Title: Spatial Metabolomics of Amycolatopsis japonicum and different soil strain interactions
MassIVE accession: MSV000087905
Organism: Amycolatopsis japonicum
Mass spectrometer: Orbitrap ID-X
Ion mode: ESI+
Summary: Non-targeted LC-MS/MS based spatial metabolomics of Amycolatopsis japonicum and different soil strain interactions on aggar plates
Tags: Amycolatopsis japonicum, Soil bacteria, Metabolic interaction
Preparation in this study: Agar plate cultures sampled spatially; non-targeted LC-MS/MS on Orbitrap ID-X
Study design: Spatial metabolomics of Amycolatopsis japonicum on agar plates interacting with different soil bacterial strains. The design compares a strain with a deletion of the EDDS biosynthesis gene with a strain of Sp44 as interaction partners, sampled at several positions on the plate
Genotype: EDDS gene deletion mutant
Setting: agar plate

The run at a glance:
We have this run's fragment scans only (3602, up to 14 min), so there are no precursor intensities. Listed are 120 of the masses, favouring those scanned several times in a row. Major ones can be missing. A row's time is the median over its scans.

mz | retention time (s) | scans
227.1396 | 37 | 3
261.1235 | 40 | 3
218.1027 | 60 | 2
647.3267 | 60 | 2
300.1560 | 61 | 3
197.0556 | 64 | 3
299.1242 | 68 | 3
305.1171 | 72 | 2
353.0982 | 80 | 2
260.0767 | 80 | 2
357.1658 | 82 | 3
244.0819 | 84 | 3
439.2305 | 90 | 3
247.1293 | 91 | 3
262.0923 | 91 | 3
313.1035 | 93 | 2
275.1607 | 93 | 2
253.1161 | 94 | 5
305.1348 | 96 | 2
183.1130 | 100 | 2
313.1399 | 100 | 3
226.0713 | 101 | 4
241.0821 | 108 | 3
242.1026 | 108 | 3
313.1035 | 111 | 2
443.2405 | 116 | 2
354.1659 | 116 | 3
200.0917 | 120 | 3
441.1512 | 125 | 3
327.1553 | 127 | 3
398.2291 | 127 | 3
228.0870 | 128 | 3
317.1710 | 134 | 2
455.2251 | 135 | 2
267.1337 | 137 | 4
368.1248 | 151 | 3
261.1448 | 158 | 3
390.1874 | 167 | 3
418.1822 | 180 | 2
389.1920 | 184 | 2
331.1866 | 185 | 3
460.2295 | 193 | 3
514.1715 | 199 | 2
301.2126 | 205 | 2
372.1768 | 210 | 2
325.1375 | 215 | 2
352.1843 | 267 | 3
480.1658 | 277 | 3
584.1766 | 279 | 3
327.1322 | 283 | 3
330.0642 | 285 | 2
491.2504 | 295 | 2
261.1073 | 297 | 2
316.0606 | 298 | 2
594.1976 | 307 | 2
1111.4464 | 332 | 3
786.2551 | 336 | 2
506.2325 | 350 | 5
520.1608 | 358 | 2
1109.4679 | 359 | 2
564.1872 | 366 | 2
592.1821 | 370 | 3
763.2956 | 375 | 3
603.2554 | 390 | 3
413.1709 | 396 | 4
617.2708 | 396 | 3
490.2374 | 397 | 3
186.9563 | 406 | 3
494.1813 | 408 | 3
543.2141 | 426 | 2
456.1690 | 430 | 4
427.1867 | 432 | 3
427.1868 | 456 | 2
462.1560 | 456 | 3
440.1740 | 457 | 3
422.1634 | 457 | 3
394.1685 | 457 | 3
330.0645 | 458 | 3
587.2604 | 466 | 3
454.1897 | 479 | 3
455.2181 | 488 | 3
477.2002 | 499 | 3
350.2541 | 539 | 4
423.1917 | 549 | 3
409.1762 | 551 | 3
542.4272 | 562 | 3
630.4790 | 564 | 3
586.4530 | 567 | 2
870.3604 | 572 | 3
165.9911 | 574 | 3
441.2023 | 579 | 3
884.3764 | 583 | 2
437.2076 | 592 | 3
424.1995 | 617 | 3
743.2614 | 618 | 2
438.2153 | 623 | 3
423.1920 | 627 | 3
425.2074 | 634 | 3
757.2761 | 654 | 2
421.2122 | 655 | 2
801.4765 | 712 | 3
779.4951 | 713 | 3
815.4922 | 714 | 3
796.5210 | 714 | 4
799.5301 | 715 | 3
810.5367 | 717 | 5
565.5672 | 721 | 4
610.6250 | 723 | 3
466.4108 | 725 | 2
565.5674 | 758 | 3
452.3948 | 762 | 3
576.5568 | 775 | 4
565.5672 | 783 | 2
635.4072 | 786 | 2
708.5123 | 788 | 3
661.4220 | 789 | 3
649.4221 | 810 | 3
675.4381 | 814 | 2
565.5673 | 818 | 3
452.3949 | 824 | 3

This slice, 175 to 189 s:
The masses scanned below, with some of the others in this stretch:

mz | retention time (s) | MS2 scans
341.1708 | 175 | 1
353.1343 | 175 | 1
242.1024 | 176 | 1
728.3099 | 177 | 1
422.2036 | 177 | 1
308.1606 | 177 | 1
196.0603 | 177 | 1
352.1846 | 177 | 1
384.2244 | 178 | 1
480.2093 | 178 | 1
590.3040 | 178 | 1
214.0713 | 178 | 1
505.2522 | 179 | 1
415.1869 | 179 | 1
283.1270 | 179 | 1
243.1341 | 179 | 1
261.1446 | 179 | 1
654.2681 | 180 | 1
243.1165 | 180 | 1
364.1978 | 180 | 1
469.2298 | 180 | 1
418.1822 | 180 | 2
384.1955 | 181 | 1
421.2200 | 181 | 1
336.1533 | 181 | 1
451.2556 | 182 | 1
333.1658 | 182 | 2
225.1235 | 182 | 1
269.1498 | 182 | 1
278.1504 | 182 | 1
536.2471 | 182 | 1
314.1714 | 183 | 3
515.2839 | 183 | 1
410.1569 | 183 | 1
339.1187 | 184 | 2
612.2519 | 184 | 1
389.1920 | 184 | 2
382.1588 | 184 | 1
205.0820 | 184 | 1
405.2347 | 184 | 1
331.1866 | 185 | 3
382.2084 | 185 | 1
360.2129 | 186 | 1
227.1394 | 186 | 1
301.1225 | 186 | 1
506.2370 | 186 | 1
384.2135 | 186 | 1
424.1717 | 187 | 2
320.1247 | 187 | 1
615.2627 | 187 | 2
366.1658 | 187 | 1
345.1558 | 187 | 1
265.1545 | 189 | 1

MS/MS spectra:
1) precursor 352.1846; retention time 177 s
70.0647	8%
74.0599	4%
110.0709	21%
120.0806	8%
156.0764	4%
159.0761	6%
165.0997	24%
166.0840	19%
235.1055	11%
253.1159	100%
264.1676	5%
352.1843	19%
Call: Ion C15H27N3NaO5+, likely [M+Na]+ of C15H27N3O5; structure open. (p = 0.95).
Assigned peaks: m/z 70.0647 C4H8N+; m/z 74.0599 C3H8NO+; m/z 110.0709 C5H8N3+; m/z 120.0806 C8H10N+; m/z 156.0764 C6H10N3O2+; m/z 159.0761 C6H11N2O3+; m/z 165.0997 C7H14N2NaO+; m/z 166.0840 C7H13NNaO2+; m/z 235.1055 C10H16N2NaO3+; m/z 253.1159 C10H18N2NaO4+ (C5H9NO lost); m/z 264.1676 C12H23N3NaO2+ (C3H4O3 lost); m/z 352.1843 C15H27N3NaO5+ precursor

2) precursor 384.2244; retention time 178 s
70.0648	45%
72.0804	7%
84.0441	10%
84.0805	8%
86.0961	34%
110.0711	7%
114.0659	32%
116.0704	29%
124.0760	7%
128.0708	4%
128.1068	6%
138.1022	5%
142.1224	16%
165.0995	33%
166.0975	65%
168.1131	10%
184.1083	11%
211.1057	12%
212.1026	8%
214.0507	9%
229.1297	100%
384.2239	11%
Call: Best ion formula, uncertain: C17H30N5O5+. (p = 0.84).
Assigned peaks: m/z 70.0648 C4H8N+; m/z 72.0804 C4H10N+; m/z 84.0441 C4H6NO+; m/z 84.0805 C5H10N+; m/z 86.0961 C5H12N+; m/z 110.0711 C5H8N3+; m/z 114.0659 C4H8N3O+; m/z 116.0704 C5H10NO2+; m/z 124.0760 C7H10NO+; m/z 128.0708 C6H10NO2+; m/z 128.1068 C7H14NO+; m/z 138.1022 C7H12N3+; m/z 142.1224 C8H16NO+; m/z 166.0975 C8H12N3O+; m/z 168.1131 C8H14N3O+; m/z 184.1083 C8H14N3O2+; m/z 211.1057 C8H13N5O2+•; m/z 212.1026 C9H14N3O3+; m/z 229.1297 C9H17N4O3+; m/z 384.2239 C17H30N5O5+ precursor

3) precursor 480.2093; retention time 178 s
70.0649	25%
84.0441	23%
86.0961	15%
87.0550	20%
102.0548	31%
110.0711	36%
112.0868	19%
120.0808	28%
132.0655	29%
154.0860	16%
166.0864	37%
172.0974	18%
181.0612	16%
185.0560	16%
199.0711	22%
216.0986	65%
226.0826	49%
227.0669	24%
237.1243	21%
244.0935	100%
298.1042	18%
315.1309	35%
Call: Best ion formula, uncertain: C21H30N5O8+. (p = 0.58).
Assigned peaks: m/z 70.0649 C4H8N+; m/z 84.0441 C4H6NO+; m/z 86.0961 C5H12N+; m/z 87.0550 C3H7N2O+; m/z 102.0548 C4H8NO2+; m/z 110.0711 C5H8N3+; m/z 112.0868 C5H10N3+; m/z 120.0808 C8H10N+; m/z 132.0655 C5H10NO3+; m/z 154.0860 C8H12NO2+; m/z 166.0864 C9H12NO2+; m/z 172.0974 C8H14NO3+; m/z 181.0612 C8H9N2O3+; m/z 185.0560 C7H9N2O4+; m/z 199.0711 C8H11N2O4+; m/z 216.0986 C8H14N3O4+; m/z 226.0826 C9H12N3O4+; m/z 227.0669 C9H11N2O5+; m/z 244.0935 C9H14N3O5+

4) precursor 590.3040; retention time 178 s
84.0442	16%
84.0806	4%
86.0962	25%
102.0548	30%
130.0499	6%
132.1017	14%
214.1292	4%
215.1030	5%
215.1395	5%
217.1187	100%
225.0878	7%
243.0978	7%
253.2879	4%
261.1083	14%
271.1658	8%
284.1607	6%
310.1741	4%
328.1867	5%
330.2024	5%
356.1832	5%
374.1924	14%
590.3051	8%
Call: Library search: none. No confident formula. Low-mass fragments fit 132.1017 C6H14NO2+, 130.0499 C5H8NO3+, 102.0548 C4H8NO2+, 86.0962 C5H12N+, 84.0442 C4H6NO+. Commonly read as 86.0962 (leucine or isoleucine immonium), 84.0442 (glutamate or glutamine fragment), though other structures fit.

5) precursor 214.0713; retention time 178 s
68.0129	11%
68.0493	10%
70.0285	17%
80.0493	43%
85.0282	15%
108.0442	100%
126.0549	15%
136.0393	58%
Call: Ion C9H12NO5+, likely [M+H]+ of C9H11NO5; structure open. (p = 0.98).
Assigned peaks: m/z 68.0129 C3H2NO+; m/z 68.0493 C4H6N+; m/z 70.0285 C3H4NO+; m/z 80.0493 C5H6N+; m/z 85.0282 C4H5O2+; m/z 108.0442 C6H6NO+; m/z 126.0549 C6H8NO2+ (C3H4O3 lost); m/z 136.0393 C7H6NO2+ (C2H6O3 lost)

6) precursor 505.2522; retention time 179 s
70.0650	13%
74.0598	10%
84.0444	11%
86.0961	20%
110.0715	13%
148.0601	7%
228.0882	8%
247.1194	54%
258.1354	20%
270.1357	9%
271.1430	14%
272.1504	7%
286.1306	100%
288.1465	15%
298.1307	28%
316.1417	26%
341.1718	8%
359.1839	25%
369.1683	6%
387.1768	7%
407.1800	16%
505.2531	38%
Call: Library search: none. No confident formula. Low-mass fragments fit 110.0715 C5H8N3+, 86.0961 C5H12N+, 84.0444 C4H6NO+, 74.0598 C3H8NO+, 70.0650 C4H8N+. Commonly read as 86.0961 (leucine or isoleucine immonium), though other structures fit.

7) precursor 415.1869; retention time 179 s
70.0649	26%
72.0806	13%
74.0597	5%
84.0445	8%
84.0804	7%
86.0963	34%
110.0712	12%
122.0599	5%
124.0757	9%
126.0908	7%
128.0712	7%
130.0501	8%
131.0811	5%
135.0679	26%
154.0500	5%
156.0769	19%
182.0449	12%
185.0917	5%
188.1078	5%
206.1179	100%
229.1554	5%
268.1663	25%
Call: Best ion formula, uncertain: C22H27N2O6+. (p = 0.60).
Assigned peaks: m/z 70.0649 C4H8N+; m/z 72.0806 C4H10N+; m/z 74.0597 C3H8NO+; m/z 84.0445 C4H6NO+; m/z 84.0804 C5H10N+; m/z 86.0963 C5H12N+; m/z 122.0599 C7H8NO+; m/z 124.0757 C7H10NO+; m/z 126.0908 C7H12NO+; m/z 128.0712 C6H10NO2+; m/z 130.0501 C5H8NO3+; m/z 131.0811 C5H11N2O2+; m/z 135.0679 C8H9NO+•; m/z 154.0500 C7H8NO3+; m/z 182.0449 C8H8NO4+; m/z 185.0917 C8H13N2O3+; m/z 188.1078 C12H14NO+; m/z 206.1179 C12H16NO2+; m/z 229.1554 C11H21N2O3+

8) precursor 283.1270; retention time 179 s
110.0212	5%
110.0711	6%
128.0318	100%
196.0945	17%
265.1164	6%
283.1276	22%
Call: Tentatively Leu-Glu, CC(C)CC(N)C(=O)NC(CCC(=O)O)C(=O)O or a related isomer (C11H20N2O5, [M+Na]+). This ion alone may not settle the call. (p = 0.57).
Assigned peaks: m/z 110.0212 C3H5NNaO2+; m/z 128.0318 C3H7NNaO3+; m/z 196.0945 C8H15NNaO3+ (C3H5NO2 lost); m/z 265.1164 C11H18N2NaO4+ (H2O lost); m/z 283.1276 C11H20N2NaO5+ precursor

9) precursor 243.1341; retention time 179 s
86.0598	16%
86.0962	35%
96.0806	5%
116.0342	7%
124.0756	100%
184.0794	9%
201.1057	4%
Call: Ion formula C11H19N2O4+; adduct and structure open. (p = 0.95).
Assigned peaks: m/z 86.0598 C4H8NO+; m/z 86.0962 C5H12N+; m/z 96.0806 C6H10N+; m/z 116.0342 C4H6NO3+; m/z 124.0756 C7H10NO+

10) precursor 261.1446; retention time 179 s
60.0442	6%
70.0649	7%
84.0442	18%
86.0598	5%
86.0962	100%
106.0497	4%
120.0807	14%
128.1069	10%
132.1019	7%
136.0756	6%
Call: Appears at about the same time as scan 8, and the two masses fit one molecule, C11H20N2O5, as [M+Na]+ there and [M+H]+ here. So this ion is probably C11H21N2O5+.
Assigned peaks: m/z 60.0442 C2H6NO+; m/z 70.0649 C4H8N+; m/z 84.0442 C4H6NO+; m/z 86.0598 C4H8NO+; m/z 86.0962 C5H12N+; m/z 106.0497 C3H8NO3+; m/z 120.0807 C8H10N+; m/z 128.1069 C7H14NO+; m/z 132.1019 C6H14NO2+; m/z 136.0756 C8H10NO+

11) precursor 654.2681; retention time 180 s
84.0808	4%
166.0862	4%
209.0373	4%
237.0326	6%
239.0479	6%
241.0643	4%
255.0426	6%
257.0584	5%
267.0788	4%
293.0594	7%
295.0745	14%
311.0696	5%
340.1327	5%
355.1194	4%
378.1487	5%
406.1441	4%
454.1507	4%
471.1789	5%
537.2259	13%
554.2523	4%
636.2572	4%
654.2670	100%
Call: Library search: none. No confident formula. Neutral losses: H2O to 636.2572. Low-mass fragments fit 84.0808 C5H10N+. Commonly read as 84.0808 (lysine or pipecolate immonium), though other structures fit.

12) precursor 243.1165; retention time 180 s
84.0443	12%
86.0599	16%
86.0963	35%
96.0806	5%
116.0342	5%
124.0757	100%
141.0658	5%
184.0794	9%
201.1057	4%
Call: Ion C11H19N2O2S+, likely [M+H]+ of C11H18N2O2S; structure open. (p = 0.87).
Assigned peaks: m/z 84.0443 C4H6NO+; m/z 86.0599 C4H8NO+; m/z 86.0963 C5H12N+; m/z 96.0806 C6H10N+; m/z 124.0757 C7H10NO+; m/z 141.0658 C6H9N2O2+; m/z 184.0794 C9H14NOS+ (C2H5NO lost); m/z 201.1057 C9H17N2OS+ (C2H2O lost)

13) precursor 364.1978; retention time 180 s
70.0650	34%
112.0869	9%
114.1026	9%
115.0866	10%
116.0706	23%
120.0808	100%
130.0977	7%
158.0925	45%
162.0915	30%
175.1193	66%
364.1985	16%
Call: Tentatively CC(=O)NC(Cc1ccccc1)C(=O)NC(CCCN=C(N)N)C(=O)O or a related isomer (C17H25N5O4, [M+H]+). (p = 0.55).
Assigned peaks: m/z 70.0650 C4H8N+; m/z 112.0869 C5H10N3+; m/z 114.1026 C5H12N3+; m/z 115.0866 C5H11N2O+; m/z 116.0706 C5H10NO2+; m/z 120.0808 C8H10N+; m/z 130.0977 C5H12N3O+; m/z 158.0925 C6H12N3O2+; m/z 162.0915 C10H12NO+; m/z 175.1193 C6H15N4O2+; m/z 364.1985 C17H26N5O4+ precursor

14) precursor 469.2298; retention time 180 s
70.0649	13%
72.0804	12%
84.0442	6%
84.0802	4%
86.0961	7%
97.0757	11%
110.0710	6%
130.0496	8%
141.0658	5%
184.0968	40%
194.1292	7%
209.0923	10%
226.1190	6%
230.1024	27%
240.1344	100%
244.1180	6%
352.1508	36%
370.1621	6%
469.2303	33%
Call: Best ion formula, uncertain: C21H33N4O8+. This ion alone may not settle the call. (p = 0.65).
Assigned peaks: m/z 70.0649 C4H8N+; m/z 72.0804 C4H10N+; m/z 84.0442 C4H6NO+; m/z 84.0802 C5H10N+; m/z 86.0961 C5H12N+; m/z 97.0757 C5H9N2+; m/z 110.0710 C5H8N3+; m/z 130.0496 C5H8NO3+; m/z 141.0658 C6H9N2O2+; m/z 184.0968 C9H14NO3+; m/z 194.1292 C10H16N3O+; m/z 209.0923 C10H13N2O3+; m/z 226.1190 C10H16N3O3+; m/z 230.1024 C10H16NO5+; m/z 240.1344 C11H18N3O3+; m/z 244.1180 C11H18NO5+; m/z 352.1508 C16H22N3O6+; m/z 469.2303 C21H33N4O8+ precursor

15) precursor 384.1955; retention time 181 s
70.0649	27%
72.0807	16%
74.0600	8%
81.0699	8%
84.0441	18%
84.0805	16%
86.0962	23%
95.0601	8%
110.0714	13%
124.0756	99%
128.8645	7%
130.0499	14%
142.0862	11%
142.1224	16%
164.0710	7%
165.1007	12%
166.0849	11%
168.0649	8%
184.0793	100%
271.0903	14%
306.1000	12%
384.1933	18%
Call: Ion C18H30N3O4S+, likely [M+H]+ of C18H29N3O4S; structure open. (p = 0.83).
Assigned peaks: m/z 70.0649 C4H8N+; m/z 72.0807 C4H10N+; m/z 74.0600 C3H8NO+; m/z 81.0699 C6H9+; m/z 84.0441 C4H6NO+; m/z 84.0805 C5H10N+; m/z 86.0962 C5H12N+; m/z 95.0601 C5H7N2+; m/z 110.0714 C5H8N3+; m/z 124.0756 C7H10NO+; m/z 130.0499 C5H8NO3+; m/z 142.0862 C7H12NO2+; m/z 142.1224 C8H16NO+; m/z 164.0710 C9H10NO2+; m/z 168.0649 C8H10NO3+; m/z 184.0793 C9H14NOS+; m/z 271.0903 C15H15N2OS+; m/z 384.1933 C18H30N3O4S+ precursor

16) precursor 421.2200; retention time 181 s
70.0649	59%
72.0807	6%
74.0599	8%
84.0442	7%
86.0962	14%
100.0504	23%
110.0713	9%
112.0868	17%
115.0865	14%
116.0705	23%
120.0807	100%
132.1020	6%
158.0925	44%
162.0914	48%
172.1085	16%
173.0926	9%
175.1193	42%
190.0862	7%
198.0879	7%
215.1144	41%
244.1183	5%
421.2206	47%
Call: Best ion formula, uncertain: C19H29N6O5+. (p = 0.64). Class: Polypeptides.
Assigned peaks: m/z 70.0649 C4H8N+; m/z 72.0807 C4H10N+; m/z 74.0599 C3H8NO+; m/z 84.0442 C4H6NO+; m/z 86.0962 C5H12N+; m/z 100.0504 C3H6N3O+; m/z 110.0713 C5H8N3+; m/z 112.0868 C5H10N3+; m/z 115.0865 C5H11N2O+; m/z 116.0705 C5H10NO2+; m/z 120.0807 C8H10N+; m/z 132.1020 C6H14NO2+; m/z 158.0925 C6H12N3O2+; m/z 162.0914 C10H12NO+; m/z 172.1085 C7H14N3O2+; m/z 173.0926 C7H13N2O3+; m/z 175.1193 C6H15N4O2+; m/z 190.0862 C11H12NO2+; m/z 198.0879 C8H12N3O3+; m/z 215.1144 C8H15N4O3+; m/z 421.2206 C19H29N6O5+ precursor

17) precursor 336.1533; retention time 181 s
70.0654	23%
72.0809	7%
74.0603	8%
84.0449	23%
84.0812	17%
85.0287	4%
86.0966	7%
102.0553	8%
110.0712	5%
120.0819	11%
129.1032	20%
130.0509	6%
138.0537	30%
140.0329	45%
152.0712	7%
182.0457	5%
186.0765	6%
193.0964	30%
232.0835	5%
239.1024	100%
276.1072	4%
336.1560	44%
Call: Ion C14H23N3NaO5+, likely [M+Na]+ of C14H23N3O5; structure open. (p = 0.97). Class: Carboxylic acids and derivatives.
Assigned peaks: m/z 70.0654 C4H8N+; m/z 72.0809 C4H10N+; m/z 74.0603 C3H8NO+; m/z 84.0449 C4H6NO+; m/z 84.0812 C5H10N+; m/z 85.0287 C4H5O2+; m/z 86.0966 C5H12N+; m/z 102.0553 C4H8NO2+; m/z 110.0712 C5H8N3+; m/z 129.1032 C6H13N2O+; m/z 152.0712 C8H10NO2+; m/z 182.0457 C8H8NO4+; m/z 186.0765 C8H12NO4+; m/z 193.0964 C10H13N2O2+; m/z 239.1024 C11H15N2O4+ (C3H8NNaO lost); m/z 336.1560 C14H23N3NaO5+ precursor

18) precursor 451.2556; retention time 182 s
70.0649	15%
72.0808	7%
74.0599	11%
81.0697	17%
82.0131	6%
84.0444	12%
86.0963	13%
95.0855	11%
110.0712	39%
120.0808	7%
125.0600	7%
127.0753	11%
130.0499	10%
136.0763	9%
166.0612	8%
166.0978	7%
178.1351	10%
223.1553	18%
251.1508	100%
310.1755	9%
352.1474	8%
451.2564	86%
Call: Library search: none. Candidate ion formulas, none certain: C22H35N4O6+, score 0.25. Low-mass fragments fit 166.0978 C8H12N3O+, 130.0499 C5H8NO3+, 127.0753 C7H11O2+, 125.0600 C7H9O2+, 120.0808 C8H10N+, 110.0712 C5H8N3+, 95.0855 C7H11+, 86.0963 C5H12N+, 84.0444 C4H6NO+, 81.0697 C6H9+, 74.0599 C3H8NO+, 72.0808 C4H10N+, 70.0649 C4H8N+. Commonly read as 110.0712 (histidine immonium), though other structures fit.

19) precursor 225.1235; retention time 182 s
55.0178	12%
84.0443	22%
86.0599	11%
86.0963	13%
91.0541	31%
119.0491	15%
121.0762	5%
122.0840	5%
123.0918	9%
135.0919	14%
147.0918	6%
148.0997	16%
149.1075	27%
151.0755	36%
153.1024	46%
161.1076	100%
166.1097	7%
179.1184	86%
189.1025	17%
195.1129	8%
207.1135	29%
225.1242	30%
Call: Ion C11H17N2O3+, likely [M+H]+ of C11H16N2O3; structure open. (p = 0.85).
Assigned peaks: m/z 55.0178 C3H3O+; m/z 84.0443 C4H6NO+; m/z 86.0599 C4H8NO+; m/z 86.0963 C5H12N+; m/z 91.0541 C7H7+; m/z 119.0491 C8H7O+; m/z 121.0762 C7H9N2+; m/z 123.0918 C7H11N2+; m/z 135.0919 C8H11N2+ (C3H6O3 lost); m/z 147.0918 C9H11N2+ (C2H6O3 lost); m/z 148.0997 C9H12N2+•; m/z 149.1075 C9H13N2+ (C2H4O3 lost); m/z 151.0755 C9H11O2+ (C2H6N2O lost); m/z 153.1024 C8H13N2O+ (C3H4O2 lost); m/z 161.1076 C10H13N2+ (CH2O2 + H2O lost); m/z 179.1184 C10H15N2O+ (CH2O2 lost); m/z 189.1025 C11H13N2O+ (2 H2O lost); m/z 195.1129 C10H15N2O2+ (CH2O lost); m/z 207.1135 C11H15N2O2+ (H2O lost); m/z 225.1242 C11H17N2O3+ precursor

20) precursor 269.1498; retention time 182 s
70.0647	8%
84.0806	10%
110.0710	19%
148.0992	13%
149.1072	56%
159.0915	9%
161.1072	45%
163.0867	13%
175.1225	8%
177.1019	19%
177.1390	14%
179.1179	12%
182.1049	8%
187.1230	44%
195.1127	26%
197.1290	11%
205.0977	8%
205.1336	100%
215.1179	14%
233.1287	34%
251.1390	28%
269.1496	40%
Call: Ion C13H21N2O4+, likely [M+H]+ of C13H20N2O4; structure open. (p = 0.96).
Assigned peaks: m/z 70.0647 C4H8N+; m/z 84.0806 C5H10N+; m/z 148.0992 C9H12N2+•; m/z 149.1072 C9H13N2+; m/z 159.0915 C10H11N2+; m/z 161.1072 C10H13N2+; m/z 163.0867 C9H11N2O+; m/z 175.1225 C11H15N2+ (C2H6O4 lost); m/z 177.1019 C10H13N2O+ (C3H8O3 lost); m/z 177.1390 C11H17N2+ (C2H4O4 lost); m/z 179.1179 C10H15N2O+ (C3H6O3 lost); m/z 187.1230 C12H15N2+; m/z 195.1127 C10H15N2O2+ (C3H6O2 lost); m/z 197.1290 C10H17N2O2+ (C3H4O2 lost); m/z 205.0977 C11H13N2O2+; m/z 205.1336 C12H17N2O+ (CH2O2 + H2O lost); m/z 215.1179 C13H15N2O+ (3 H2O lost); m/z 233.1287 C13H17N2O2+ (2 H2O lost); m/z 251.1390 C13H19N2O3+ (H2O lost); m/z 269.1496 C13H21N2O4+ precursor

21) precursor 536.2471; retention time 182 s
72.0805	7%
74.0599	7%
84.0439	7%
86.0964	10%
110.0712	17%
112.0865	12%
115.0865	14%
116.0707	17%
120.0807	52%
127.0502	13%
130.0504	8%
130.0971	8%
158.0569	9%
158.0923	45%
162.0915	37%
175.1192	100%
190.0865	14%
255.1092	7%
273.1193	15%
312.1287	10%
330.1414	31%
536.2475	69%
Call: Ion C23H34N7O8+, likely [M+H]+ of C23H33N7O8; structure open. (p = 0.98). Class: Polypeptides.
Assigned peaks: m/z 72.0805 C4H10N+; m/z 74.0599 C3H8NO+; m/z 84.0439 C4H6NO+; m/z 86.0964 C5H12N+; m/z 110.0712 C5H8N3+; m/z 112.0865 C5H10N3+; m/z 115.0865 C5H11N2O+; m/z 116.0707 C5H10NO2+; m/z 120.0807 C8H10N+; m/z 127.0502 C5H7N2O2+; m/z 130.0504 C5H8NO3+; m/z 130.0971 C5H12N3O+; m/z 158.0569 C5H8N3O3+; m/z 158.0923 C6H12N3O2+; m/z 162.0915 C10H12NO+; m/z 175.1192 C6H15N4O2+; m/z 190.0865 C11H12NO2+; m/z 255.1092 C10H15N4O4+; m/z 273.1193 C10H17N4O5+; m/z 330.1414 C12H20N5O6+; m/z 536.2475 C23H34N7O8+ precursor
Ranked candidates for C23H33N7O8 [M+H]+: 0.18 CC(=O)NC(Cc1ccccc1)C(=O)NCC(=O)NC(CC(=O)O)C(=O)NC(CCCNC(=N)N)C(=O)O (in silico); 0.82 none of these

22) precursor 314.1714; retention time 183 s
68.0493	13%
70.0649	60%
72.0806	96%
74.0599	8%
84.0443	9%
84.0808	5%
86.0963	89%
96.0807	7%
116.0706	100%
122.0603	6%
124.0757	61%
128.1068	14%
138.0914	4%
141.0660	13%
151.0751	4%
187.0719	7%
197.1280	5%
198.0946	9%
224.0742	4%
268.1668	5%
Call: Appears at about the same time as scan 17, and together they fit one molecule, C14H23N3O5, as [M+Na]+ there and [M+H]+ here. The ion is then C14H24N3O5+.
Assigned peaks: m/z 68.0493 C4H6N+; m/z 70.0649 C4H8N+; m/z 72.0806 C4H10N+; m/z 74.0599 C3H8NO+; m/z 84.0443 C4H6NO+; m/z 84.0808 C5H10N+; m/z 86.0963 C5H12N+; m/z 96.0807 C6H10N+; m/z 116.0706 C5H10NO2+; m/z 122.0603 C7H8NO+; m/z 124.0757 C7H10NO+; m/z 128.1068 C7H14NO+; m/z 138.0914 C8H12NO+; m/z 141.0660 C6H9N2O2+; m/z 151.0751 C9H11O2+; m/z 187.0719 C7H11N2O4+; m/z 197.1280 C10H17N2O2+

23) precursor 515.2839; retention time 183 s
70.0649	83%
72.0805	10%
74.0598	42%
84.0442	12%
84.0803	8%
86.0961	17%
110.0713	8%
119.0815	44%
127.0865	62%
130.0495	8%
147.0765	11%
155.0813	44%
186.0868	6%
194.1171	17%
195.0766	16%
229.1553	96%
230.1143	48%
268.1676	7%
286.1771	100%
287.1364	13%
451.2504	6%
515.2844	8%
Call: Best ion formula, uncertain: C22H39N6O8+. (p = 0.74).
Assigned peaks: m/z 70.0649 C4H8N+; m/z 72.0805 C4H10N+; m/z 74.0598 C3H8NO+; m/z 84.0442 C4H6NO+; m/z 84.0803 C5H10N+; m/z 86.0961 C5H12N+; m/z 110.0713 C5H8N3+; m/z 119.0815 C4H11N2O2+; m/z 127.0865 C6H11N2O+; m/z 130.0495 C5H8NO3+; m/z 147.0765 C5H11N2O3+; m/z 155.0813 C7H11N2O2+; m/z 186.0868 C7H12N3O3+; m/z 194.1171 C11H16NO2+; m/z 195.0766 C9H11N2O3+; m/z 229.1553 C11H21N2O3+; m/z 230.1143 C9H16N3O4+; m/z 287.1364 C13H21NO6+•; m/z 451.2504 C17H35N6O8+ (C5H4 lost); m/z 515.2844 C22H39N6O8+ precursor

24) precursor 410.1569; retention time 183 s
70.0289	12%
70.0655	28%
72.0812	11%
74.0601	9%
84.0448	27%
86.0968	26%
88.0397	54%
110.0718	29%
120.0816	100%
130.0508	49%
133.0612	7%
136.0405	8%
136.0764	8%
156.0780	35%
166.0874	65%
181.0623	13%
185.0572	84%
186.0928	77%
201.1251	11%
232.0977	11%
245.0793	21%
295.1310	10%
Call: Ion C18H24N3O8+, likely [M+H]+ of C18H23N3O8; structure open. (p = 0.90).
Assigned peaks: m/z 70.0289 C3H4NO+; m/z 70.0655 C4H8N+; m/z 72.0812 C4H10N+; m/z 74.0601 C3H8NO+; m/z 84.0448 C4H6NO+; m/z 86.0968 C5H12N+; m/z 88.0397 C3H6NO2+; m/z 110.0718 C5H8N3+; m/z 120.0816 C8H10N+; m/z 130.0508 C5H8NO3+; m/z 133.0612 C4H9N2O3+; m/z 136.0764 C8H10NO+; m/z 201.1251 C12H15N3+•; m/z 232.0977 C13H14NO3+; m/z 245.0793 C12H11N3O3+•; m/z 295.1310 C17H17N3O2+•
Ranked candidates for C18H23N3O8 [M+H]+: 0.11 NC(CC(=O)O)C(=O)NC(CCC(=O)NC(Cc1ccccc1)C(=O)O)C(=O)O (in silico); 0.89 none of these

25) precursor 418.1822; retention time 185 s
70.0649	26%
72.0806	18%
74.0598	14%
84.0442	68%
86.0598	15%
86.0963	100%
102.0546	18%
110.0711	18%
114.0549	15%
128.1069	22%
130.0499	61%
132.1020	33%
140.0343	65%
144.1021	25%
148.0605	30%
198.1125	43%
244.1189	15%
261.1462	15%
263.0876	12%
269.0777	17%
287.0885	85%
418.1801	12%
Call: Ion C17H28N3O9+, likely [M+H]+ of C17H27N3O9; structure open. (p = 0.96).
Assigned peaks: m/z 70.0649 C4H8N+; m/z 72.0806 C4H10N+; m/z 74.0598 C3H8NO+; m/z 84.0442 C4H6NO+; m/z 86.0598 C4H8NO+; m/z 86.0963 C5H12N+; m/z 102.0546 C4H8NO2+; m/z 110.0711 C5H8N3+; m/z 114.0549 C5H8NO2+; m/z 128.1069 C7H14NO+; m/z 130.0499 C5H8NO3+; m/z 132.1020 C6H14NO2+; m/z 140.0343 C6H6NO3+; m/z 144.1021 C7H14NO2+; m/z 148.0605 C5H10NO4+; m/z 198.1125 C10H16NO3+; m/z 261.1462 C14H19N3O2+•; m/z 263.0876 C9H15N2O7+; m/z 418.1801 C17H28N3O9+ precursor

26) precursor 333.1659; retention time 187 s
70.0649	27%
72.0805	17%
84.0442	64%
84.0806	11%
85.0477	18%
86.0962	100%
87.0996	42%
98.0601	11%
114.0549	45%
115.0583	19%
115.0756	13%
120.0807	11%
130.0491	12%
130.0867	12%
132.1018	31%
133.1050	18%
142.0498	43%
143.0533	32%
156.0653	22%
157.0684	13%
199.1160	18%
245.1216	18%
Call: Best ion formula, uncertain: C14H25N2O7+. (p = 0.87). Class: Carboxylic acids and derivatives.
Assigned peaks: m/z 70.0649 C4H8N+; m/z 72.0805 C4H10N+; m/z 84.0442 C4H6NO+; m/z 84.0806 C5H10N+; m/z 86.0962 C5H12N+; m/z 98.0601 C5H8NO+; m/z 114.0549 C5H8NO2+; m/z 115.0756 C6H11O2+; m/z 120.0807 C8H10N+; m/z 130.0491 C5H8NO3+; m/z 130.0867 C6H12NO2+; m/z 132.1018 C6H14NO2+; m/z 142.0498 C6H8NO3+; m/z 156.0653 C7H10NO3+

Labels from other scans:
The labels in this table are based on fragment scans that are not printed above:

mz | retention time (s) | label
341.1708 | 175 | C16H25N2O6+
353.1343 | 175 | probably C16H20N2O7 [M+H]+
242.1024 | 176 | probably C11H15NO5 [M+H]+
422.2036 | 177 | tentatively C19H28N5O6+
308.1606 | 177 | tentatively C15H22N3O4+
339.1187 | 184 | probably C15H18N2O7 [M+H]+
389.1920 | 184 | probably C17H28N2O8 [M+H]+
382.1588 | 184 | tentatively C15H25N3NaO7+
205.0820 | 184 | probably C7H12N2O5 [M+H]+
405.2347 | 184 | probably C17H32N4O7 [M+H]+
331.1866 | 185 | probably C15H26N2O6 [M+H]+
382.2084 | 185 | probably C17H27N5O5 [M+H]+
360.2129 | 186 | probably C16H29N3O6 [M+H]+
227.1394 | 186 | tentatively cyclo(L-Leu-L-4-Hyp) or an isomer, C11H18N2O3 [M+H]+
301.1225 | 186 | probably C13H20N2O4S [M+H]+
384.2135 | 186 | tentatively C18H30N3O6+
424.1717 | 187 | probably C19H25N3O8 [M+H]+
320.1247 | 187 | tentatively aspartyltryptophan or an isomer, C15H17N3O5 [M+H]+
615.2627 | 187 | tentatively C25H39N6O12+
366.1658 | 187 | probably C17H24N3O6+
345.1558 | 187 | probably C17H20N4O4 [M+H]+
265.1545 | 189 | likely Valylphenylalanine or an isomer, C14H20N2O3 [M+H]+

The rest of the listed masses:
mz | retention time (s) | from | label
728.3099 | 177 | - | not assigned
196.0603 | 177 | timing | probably [M+H-H2O]+ of the molecule that gives 214.0713 (C9H11NO5)
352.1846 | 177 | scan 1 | probably C15H27N3O5 [M+Na]+
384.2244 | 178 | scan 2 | tentatively C17H30N5O5+
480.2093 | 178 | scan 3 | tentatively C21H30N5O8+
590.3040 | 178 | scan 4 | not assigned
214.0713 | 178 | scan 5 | probably C9H11NO5 [M+H]+
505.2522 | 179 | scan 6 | not assigned
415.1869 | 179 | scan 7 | tentatively C22H27N2O6+
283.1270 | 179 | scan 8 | tentatively Leu-Glu or an isomer, C11H20N2O5 [M+Na]+
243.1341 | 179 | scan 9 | C11H19N2O4+
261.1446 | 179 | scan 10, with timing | probably [M+H]+ of the molecule that gives 283.1270 (tentatively Leu-Glu or an isomer)
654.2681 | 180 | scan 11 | not assigned
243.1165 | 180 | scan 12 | probably C11H18N2O2S [M+H]+
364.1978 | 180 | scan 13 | tentatively CC(=O)NC(Cc1ccccc1)C(=O)NC(CCCN=C(N)N)C(=O)O or an isomer, C17H25N5O4 [M+H]+
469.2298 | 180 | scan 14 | tentatively C21H33N4O8+
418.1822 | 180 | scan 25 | probably C17H27N3O9 [M+H]+
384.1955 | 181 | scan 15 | probably C18H29N3O4S [M+H]+
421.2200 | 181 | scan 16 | tentatively C19H29N6O5+
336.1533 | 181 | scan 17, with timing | probably [M+Na]+ of the molecule that gives 314.1714 (C14H23N3O5)
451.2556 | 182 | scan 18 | not assigned
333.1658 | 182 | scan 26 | tentatively C14H25N2O7+
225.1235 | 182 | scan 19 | probably C11H16N2O3 [M+H]+
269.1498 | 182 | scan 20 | probably C13H20N2O4 [M+H]+
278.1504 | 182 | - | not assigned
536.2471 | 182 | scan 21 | probably C23H33N7O8 [M+H]+
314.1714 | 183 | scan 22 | probably C14H23N3O5 [M+H]+
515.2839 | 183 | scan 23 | tentatively C22H39N6O8+
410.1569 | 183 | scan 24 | probably C18H23N3O8 [M+H]+
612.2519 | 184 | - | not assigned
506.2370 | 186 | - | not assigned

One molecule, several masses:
- At 178 s, 2 masses probably come from one molecule, C9H11NO5: 214.0713 [M+H]+ and 196.0603 [M+H-H2O]+.
- At 179 s, 2 masses probably come from one molecule, tentatively Leu-Glu or an isomer (C11H20N2O5): 283.1270 [M+Na]+ and 261.1446 [M+H]+.
- At 183 s, 2 masses probably come from one molecule, C14H23N3O5: 314.1714 [M+H]+ and 336.1533 [M+Na]+.